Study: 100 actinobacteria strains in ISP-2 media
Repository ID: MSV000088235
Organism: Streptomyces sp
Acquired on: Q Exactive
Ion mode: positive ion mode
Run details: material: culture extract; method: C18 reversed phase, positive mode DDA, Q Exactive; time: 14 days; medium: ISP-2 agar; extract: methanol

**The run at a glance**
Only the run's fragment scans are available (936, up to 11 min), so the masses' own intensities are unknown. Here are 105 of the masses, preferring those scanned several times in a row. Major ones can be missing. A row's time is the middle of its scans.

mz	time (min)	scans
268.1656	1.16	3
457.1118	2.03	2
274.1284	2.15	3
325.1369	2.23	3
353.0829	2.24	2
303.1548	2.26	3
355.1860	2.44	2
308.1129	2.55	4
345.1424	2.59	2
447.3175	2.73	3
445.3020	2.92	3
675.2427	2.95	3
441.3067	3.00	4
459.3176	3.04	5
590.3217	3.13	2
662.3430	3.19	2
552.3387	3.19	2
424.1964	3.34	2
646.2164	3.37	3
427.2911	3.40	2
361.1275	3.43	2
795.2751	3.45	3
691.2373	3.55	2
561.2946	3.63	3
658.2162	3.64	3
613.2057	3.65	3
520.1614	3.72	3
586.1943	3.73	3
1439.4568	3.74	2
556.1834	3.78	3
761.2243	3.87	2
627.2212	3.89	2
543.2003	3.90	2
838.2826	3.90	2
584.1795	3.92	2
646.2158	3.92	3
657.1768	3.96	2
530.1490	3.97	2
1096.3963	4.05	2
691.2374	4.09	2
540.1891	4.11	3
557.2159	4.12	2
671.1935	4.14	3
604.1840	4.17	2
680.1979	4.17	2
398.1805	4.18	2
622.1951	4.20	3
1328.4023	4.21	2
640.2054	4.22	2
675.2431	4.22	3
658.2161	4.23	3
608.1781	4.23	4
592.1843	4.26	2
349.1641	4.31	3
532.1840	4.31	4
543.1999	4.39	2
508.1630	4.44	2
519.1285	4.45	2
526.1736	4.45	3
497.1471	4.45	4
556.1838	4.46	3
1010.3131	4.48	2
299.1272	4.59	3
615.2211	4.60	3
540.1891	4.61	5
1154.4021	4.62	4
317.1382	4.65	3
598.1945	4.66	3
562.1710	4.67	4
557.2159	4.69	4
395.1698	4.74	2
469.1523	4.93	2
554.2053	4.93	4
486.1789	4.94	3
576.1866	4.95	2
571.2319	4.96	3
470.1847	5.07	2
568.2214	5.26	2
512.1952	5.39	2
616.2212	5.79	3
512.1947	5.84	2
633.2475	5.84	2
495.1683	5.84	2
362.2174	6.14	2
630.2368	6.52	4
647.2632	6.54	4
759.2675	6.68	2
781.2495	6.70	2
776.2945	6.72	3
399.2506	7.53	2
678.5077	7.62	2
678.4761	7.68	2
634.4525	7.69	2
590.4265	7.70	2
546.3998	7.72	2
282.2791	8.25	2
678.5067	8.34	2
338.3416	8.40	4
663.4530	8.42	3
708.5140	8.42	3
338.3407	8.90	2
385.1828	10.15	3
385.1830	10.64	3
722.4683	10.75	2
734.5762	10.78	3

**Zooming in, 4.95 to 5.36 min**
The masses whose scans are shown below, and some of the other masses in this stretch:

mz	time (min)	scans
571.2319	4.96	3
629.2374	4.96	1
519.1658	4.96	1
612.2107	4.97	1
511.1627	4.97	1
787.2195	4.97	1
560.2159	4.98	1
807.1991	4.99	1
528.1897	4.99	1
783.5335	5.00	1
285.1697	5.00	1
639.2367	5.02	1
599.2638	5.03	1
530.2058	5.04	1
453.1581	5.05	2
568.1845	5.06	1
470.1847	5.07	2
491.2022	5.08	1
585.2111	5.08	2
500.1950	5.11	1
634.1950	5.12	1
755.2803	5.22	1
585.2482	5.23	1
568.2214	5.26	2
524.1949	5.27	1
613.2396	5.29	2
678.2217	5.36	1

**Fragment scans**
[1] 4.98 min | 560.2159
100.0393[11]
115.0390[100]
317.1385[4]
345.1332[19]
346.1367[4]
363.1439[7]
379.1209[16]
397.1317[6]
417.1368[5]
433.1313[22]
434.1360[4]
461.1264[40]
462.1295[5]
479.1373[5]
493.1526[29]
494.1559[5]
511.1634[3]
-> By mass alone: 115.0390 C5H7O3+, 100.0393 C4H6NO2+.

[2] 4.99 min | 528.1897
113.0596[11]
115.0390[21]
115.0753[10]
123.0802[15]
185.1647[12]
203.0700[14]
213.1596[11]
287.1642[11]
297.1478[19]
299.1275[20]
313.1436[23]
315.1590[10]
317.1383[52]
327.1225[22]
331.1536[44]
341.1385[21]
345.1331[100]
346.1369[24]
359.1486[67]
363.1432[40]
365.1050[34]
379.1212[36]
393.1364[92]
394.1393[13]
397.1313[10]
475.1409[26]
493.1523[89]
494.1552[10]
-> Ranked ion formulas (unconfirmed): C24H34NO10S+ 0.60. Under C24H34NO10S+: assigned product ions: 493.1523 C24H29O9S+, 475.1409 C24H27O8S+, 397.1313 C19H25O7S+, 393.1364 C20H25O6S+, 379.1212 C19H23O6S+, 365.1050 C18H21O6S+, 359.1486 C20H23O6+, 341.1385 C20H21O5+, 331.1536 C19H23O5+, 327.1225 C19H19O5+, 315.1590 C19H23O4+, 313.1436 C19H21O4+, 299.1275 C18H19O4+, 297.1478 C19H21O3+, 287.1642 C18H23O3+, 203.0700 C12H11O3+, 123.0802 C8H11O+, 115.0753 C6H11O2+, 115.0390 C5H7O3+, 113.0596 C6H9O2+. Precursor loses H2O + NH3 to 493.1523.

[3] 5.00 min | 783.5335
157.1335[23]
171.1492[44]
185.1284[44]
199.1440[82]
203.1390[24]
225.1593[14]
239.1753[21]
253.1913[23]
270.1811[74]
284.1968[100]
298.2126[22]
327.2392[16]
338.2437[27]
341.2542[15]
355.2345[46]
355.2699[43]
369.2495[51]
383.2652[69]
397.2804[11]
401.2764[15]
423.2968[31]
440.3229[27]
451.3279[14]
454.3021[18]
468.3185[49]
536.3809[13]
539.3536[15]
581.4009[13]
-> Best ion formula, uncertain: C38H71N8O9+. (p = 0.60).
Ranked candidates for C38H70N8O9 [M+H]+:
CCC(C)C(N)C(=O)NC(C(=O)NCC(=O)NC(CC(C)C)C(=O)NC(C(=O)NC(C(=O)NC(C)C(=O)NC(C(=O)O)C(C)C)C(C)C)C(C)CC)C(C)C 18%
something else 82%
Peaks:
355.2699 C18H35N4O3+
341.2542 C17H33N4O3+
338.2437 C18H32N3O3+
327.2392 C16H31N4O3+
298.2126 C15H28N3O3+
284.1968 C14H26N3O3+
270.1811 C13H24N3O3+
253.1913 C14H25N2O2+
239.1753 C13H23N2O2+
225.1593 C12H21N2O2+
203.1390 C9H19N2O3+
199.1440 C10H19N2O2+
185.1284 C9H17N2O2+
171.1492 C9H19N2O+
157.1335 C8H17N2O+

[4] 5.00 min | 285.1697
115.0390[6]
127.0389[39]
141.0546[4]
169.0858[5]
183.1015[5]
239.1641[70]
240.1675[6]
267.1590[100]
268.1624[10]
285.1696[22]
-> C15H25O5+; most likely C15H24O5 as [M+H]+. No structure assigned. (p = 0.99).
Peaks:
285.1696 C15H25O5+ (precursor)
267.1590 C15H23O4+
239.1641 C14H23O3+
183.1015 C10H15O3+
169.0858 C9H13O3+
127.0389 C6H7O3+
115.0390 C5H7O3+

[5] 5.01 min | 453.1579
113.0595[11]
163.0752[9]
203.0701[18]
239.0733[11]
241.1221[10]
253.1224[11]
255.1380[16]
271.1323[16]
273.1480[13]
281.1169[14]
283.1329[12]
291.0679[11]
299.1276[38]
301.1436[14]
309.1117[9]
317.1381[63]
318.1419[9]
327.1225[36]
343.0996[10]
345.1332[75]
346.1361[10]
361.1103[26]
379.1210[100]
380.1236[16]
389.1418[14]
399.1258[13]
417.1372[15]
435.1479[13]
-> C22H29O8S+; most likely C22H28O8S as [M+H]+. No structure assigned. (p = 0.95).
Peaks:
435.1479 C22H27O7S+
417.1372 C22H25O6S+
399.1258 C22H23O5S+
389.1418 C21H25O5S+
379.1210 C19H23O6S+
361.1103 C19H21O5S+
343.0996 C19H19O4S+
327.1225 C19H19O5+
309.1117 C19H17O4+
301.1436 C18H21O4+
299.1276 C18H19O4+
291.0679 C15H15O4S+
283.1329 C18H19O3+
281.1169 C18H17O3+
273.1480 C17H21O3+
271.1323 C17H19O3+
255.1380 C17H19O2+
253.1224 C17H17O2+
241.1221 C16H17O2+
239.0733 C12H15O3S+
203.0701 C12H11O3+
163.0752 C10H11O2+
113.0595 C6H9O2+

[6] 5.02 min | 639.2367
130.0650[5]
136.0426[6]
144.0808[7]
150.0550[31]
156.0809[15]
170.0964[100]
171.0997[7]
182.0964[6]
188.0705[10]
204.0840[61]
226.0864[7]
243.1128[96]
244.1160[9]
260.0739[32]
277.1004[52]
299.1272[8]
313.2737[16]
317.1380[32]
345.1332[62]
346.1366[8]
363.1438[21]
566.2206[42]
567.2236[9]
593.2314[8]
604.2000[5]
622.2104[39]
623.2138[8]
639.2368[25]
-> Ranked ion formulas (unconfirmed): C33H39N2O9S+ 0.27. Precursor loses NH3 to 622.2104. By mass alone: 170.0964 C12H12N+, 156.0809 C11H10N+, 144.0808 C10H10N+.

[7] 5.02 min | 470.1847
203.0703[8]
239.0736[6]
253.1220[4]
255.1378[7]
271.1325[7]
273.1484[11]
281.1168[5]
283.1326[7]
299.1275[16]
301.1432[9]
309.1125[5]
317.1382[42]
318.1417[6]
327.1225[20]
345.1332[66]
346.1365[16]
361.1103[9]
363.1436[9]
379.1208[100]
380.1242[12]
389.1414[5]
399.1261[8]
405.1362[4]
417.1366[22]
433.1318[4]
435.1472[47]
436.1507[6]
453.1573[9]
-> Appears at about the same time as scan 5, and together they fit one molecule, C22H28O8S, as [M+H]+ there and [M+NH4]+ here. So this ion is probably C22H32NO8S+.
Peaks:
453.1573 C22H29O8S+
435.1472 C22H27O7S+
417.1366 C22H25O6S+
405.1362 C21H25O6S+
399.1261 C22H23O5S+
389.1414 C21H25O5S+
379.1208 C19H23O6S+
361.1103 C19H21O5S+
327.1225 C19H19O5+
309.1125 C19H17O4+
301.1432 C18H21O4+
299.1275 C18H19O4+
283.1326 C18H19O3+
273.1484 C17H21O3+
271.1325 C17H19O3+
255.1378 C17H19O2+
253.1220 C17H17O2+
239.0736 C12H15O3S+
203.0703 C12H11O3+

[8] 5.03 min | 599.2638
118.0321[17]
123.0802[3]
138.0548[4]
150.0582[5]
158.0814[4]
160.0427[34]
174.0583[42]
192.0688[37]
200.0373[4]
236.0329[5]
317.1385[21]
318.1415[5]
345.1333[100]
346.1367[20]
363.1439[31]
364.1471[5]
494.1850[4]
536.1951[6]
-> Ranked ion formulas (unconfirmed): C28H43N2O10S+ 0.10.

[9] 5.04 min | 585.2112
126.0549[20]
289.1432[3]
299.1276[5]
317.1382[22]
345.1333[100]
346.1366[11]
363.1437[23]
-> Ranked ion formulas (unconfirmed): C22H37N2O16+ 0.23.

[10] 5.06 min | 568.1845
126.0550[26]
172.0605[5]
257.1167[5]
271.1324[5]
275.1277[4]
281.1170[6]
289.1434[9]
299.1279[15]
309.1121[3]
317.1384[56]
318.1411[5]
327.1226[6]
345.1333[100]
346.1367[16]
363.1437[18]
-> Ranked ion formulas (unconfirmed): C26H34NO11S+ 0.64. Under C26H34NO11S+: peaks explained: 327.1226 C19H19O5+, 299.1279 C18H19O4+, 289.1434 C17H21O4+, 281.1170 C18H17O3+, 275.1277 C16H19O4+, 271.1324 C17H19O3+, 257.1167 C16H17O3+, 172.0605 C7H10NO4+.

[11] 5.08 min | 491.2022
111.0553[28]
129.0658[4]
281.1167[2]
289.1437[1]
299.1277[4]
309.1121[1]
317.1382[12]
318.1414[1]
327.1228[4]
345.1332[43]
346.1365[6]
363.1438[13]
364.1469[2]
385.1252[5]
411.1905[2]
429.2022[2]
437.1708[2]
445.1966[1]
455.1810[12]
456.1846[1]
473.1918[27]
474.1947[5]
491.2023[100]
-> C24H31N2O9+; most likely C24H30N2O9 as [M+H]+. No structure assigned. (p = 0.85).
Peaks:
491.2023 C24H31N2O9+ (precursor)
473.1918 C24H29N2O8+
455.1810 C24H27N2O7+
429.2022 C23H29N2O6+
385.1252 C16H21N2O9+
327.1228 C19H19O5+
299.1277 C18H19O4+
281.1167 C18H17O3+
129.0658 C5H9N2O2+
111.0553 C5H7N2O+

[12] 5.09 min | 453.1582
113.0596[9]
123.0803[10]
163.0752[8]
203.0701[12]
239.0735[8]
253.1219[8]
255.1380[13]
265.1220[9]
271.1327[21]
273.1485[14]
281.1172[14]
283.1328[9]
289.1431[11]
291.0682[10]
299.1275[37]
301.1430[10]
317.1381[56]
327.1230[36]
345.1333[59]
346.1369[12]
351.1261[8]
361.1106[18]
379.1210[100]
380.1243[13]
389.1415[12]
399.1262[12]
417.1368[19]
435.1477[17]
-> C22H29O8S+; most likely C22H28O8S as [M+H]+. No structure assigned. (p = 0.95).
Peaks:
435.1477 C22H27O7S+
417.1368 C22H25O6S+
399.1262 C22H23O5S+
389.1415 C21H25O5S+
379.1210 C19H23O6S+
361.1106 C19H21O5S+
351.1261 C18H23O5S+
327.1230 C19H19O5+
301.1430 C18H21O4+
299.1275 C18H19O4+
291.0682 C15H15O4S+
289.1431 C17H21O4+
283.1328 C18H19O3+
281.1172 C18H17O3+
273.1485 C17H21O3+
271.1327 C17H19O3+
265.1220 C18H17O2+
255.1380 C17H19O2+
253.1219 C17H17O2+
239.0735 C12H15O3S+
203.0701 C12H11O3+
163.0752 C10H11O2+
123.0803 C8H11O+
113.0596 C6H9O2+

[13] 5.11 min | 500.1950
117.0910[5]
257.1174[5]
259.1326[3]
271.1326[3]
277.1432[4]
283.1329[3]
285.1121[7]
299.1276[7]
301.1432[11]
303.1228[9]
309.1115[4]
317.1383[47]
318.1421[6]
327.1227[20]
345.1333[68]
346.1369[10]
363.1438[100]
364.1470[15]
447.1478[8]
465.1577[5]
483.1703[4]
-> Ranked ion formulas (unconfirmed): C25H31N3O6P+ 0.30.

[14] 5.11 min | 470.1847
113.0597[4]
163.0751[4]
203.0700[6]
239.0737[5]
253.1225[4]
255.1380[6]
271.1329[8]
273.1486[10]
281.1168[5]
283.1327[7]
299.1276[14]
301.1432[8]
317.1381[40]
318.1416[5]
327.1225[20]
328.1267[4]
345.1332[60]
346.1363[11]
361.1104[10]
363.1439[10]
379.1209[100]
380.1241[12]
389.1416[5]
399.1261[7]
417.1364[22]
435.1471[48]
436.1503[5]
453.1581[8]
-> Appears at about the same time as scan 5, and the two masses fit one molecule, C22H28O8S, as [M+H]+ there and [M+NH4]+ here. That would make the ion C22H32NO8S+.
Peaks:
453.1581 C22H29O8S+
435.1471 C22H27O7S+
417.1364 C22H25O6S+
399.1261 C22H23O5S+
389.1416 C21H25O5S+
379.1209 C19H23O6S+
361.1104 C19H21O5S+
327.1225 C19H19O5+
301.1432 C18H21O4+
299.1276 C18H19O4+
283.1327 C18H19O3+
273.1486 C17H21O3+
271.1329 C17H19O3+
255.1380 C17H19O2+
253.1225 C17H17O2+
239.0737 C12H15O3S+
203.0700 C12H11O3+
163.0751 C10H11O2+
113.0597 C6H9O2+

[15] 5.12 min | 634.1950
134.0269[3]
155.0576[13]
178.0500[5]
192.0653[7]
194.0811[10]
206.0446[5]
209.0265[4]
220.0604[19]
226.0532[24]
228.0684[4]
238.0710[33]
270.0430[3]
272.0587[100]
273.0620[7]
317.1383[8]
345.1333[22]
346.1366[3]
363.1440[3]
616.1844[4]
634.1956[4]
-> Ranked ion formulas (unconfirmed): C30H36NO12S+ 0.12.

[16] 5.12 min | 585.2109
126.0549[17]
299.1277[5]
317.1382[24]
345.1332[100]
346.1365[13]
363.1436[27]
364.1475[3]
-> Ranked ion formulas (unconfirmed): C22H37N2O16+ 0.21.

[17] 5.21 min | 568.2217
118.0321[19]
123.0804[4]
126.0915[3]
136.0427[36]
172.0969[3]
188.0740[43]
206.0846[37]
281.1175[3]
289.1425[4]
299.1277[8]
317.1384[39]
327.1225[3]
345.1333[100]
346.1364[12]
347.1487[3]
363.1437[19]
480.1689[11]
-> Ranked ion formulas (unconfirmed): C27H38NO10S+ 0.22.

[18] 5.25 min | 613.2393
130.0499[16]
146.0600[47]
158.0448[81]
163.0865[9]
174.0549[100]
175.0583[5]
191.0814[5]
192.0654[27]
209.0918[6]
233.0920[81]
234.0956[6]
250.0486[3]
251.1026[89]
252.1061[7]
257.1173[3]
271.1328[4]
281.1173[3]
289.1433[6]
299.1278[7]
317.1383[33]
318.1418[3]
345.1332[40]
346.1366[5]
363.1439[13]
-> Ranked ion formulas (unconfirmed): C31H37N2O11+ 0.12. By mass alone: 130.0499 C5H8NO3+.

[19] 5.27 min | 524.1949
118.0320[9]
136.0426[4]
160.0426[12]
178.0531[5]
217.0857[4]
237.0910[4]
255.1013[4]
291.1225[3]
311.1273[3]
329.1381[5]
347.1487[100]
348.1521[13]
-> Ranked ion formulas (unconfirmed): C25H34NO9S+ 0.30.

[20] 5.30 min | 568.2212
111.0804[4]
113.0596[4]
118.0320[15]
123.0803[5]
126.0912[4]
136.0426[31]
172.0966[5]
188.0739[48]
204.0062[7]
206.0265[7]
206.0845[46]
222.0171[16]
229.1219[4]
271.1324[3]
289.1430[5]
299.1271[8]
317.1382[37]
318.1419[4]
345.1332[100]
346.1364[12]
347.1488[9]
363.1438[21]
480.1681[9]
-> Ranked ion formulas (unconfirmed): C27H38NO10S+ 0.35.

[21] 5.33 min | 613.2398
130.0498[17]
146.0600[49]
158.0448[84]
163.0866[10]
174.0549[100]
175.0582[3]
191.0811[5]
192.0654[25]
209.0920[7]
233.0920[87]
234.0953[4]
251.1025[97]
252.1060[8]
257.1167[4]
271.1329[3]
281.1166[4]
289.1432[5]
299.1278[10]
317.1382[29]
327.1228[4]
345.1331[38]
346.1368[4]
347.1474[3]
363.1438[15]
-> Ranked ion formulas (unconfirmed): C31H37N2O11+ 0.09. By mass alone: 130.0498 C5H8NO3+.

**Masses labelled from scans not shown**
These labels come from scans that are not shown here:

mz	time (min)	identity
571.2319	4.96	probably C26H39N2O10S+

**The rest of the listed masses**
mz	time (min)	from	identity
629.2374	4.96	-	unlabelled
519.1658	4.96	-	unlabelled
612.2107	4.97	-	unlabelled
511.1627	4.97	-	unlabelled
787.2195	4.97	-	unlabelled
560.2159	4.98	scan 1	unlabelled
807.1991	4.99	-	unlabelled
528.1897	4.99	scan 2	unlabelled
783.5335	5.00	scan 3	tentatively C38H71N8O9+
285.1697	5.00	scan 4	probably C15H24O5 [M+H]+
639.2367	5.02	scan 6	unlabelled
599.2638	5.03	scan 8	unlabelled
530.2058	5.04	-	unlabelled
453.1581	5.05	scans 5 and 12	probably C22H28O8S [M+H]+
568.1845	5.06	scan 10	unlabelled
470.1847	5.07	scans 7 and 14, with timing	probably [M+NH4]+ of the molecule that gives 453.1581 (C22H28O8S)
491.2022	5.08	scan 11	probably C24H30N2O9 [M+H]+
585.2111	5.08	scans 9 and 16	unlabelled
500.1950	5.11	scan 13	unlabelled
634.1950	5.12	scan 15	unlabelled
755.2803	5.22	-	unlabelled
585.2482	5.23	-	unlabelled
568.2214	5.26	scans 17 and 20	unlabelled
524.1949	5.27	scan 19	unlabelled
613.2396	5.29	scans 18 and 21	unlabelled
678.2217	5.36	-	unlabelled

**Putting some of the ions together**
- At 5.05 min, 2 masses probably come from one molecule, C22H28O8S: 453.1581 [M+H]+ and 470.1847 [M+NH4]+.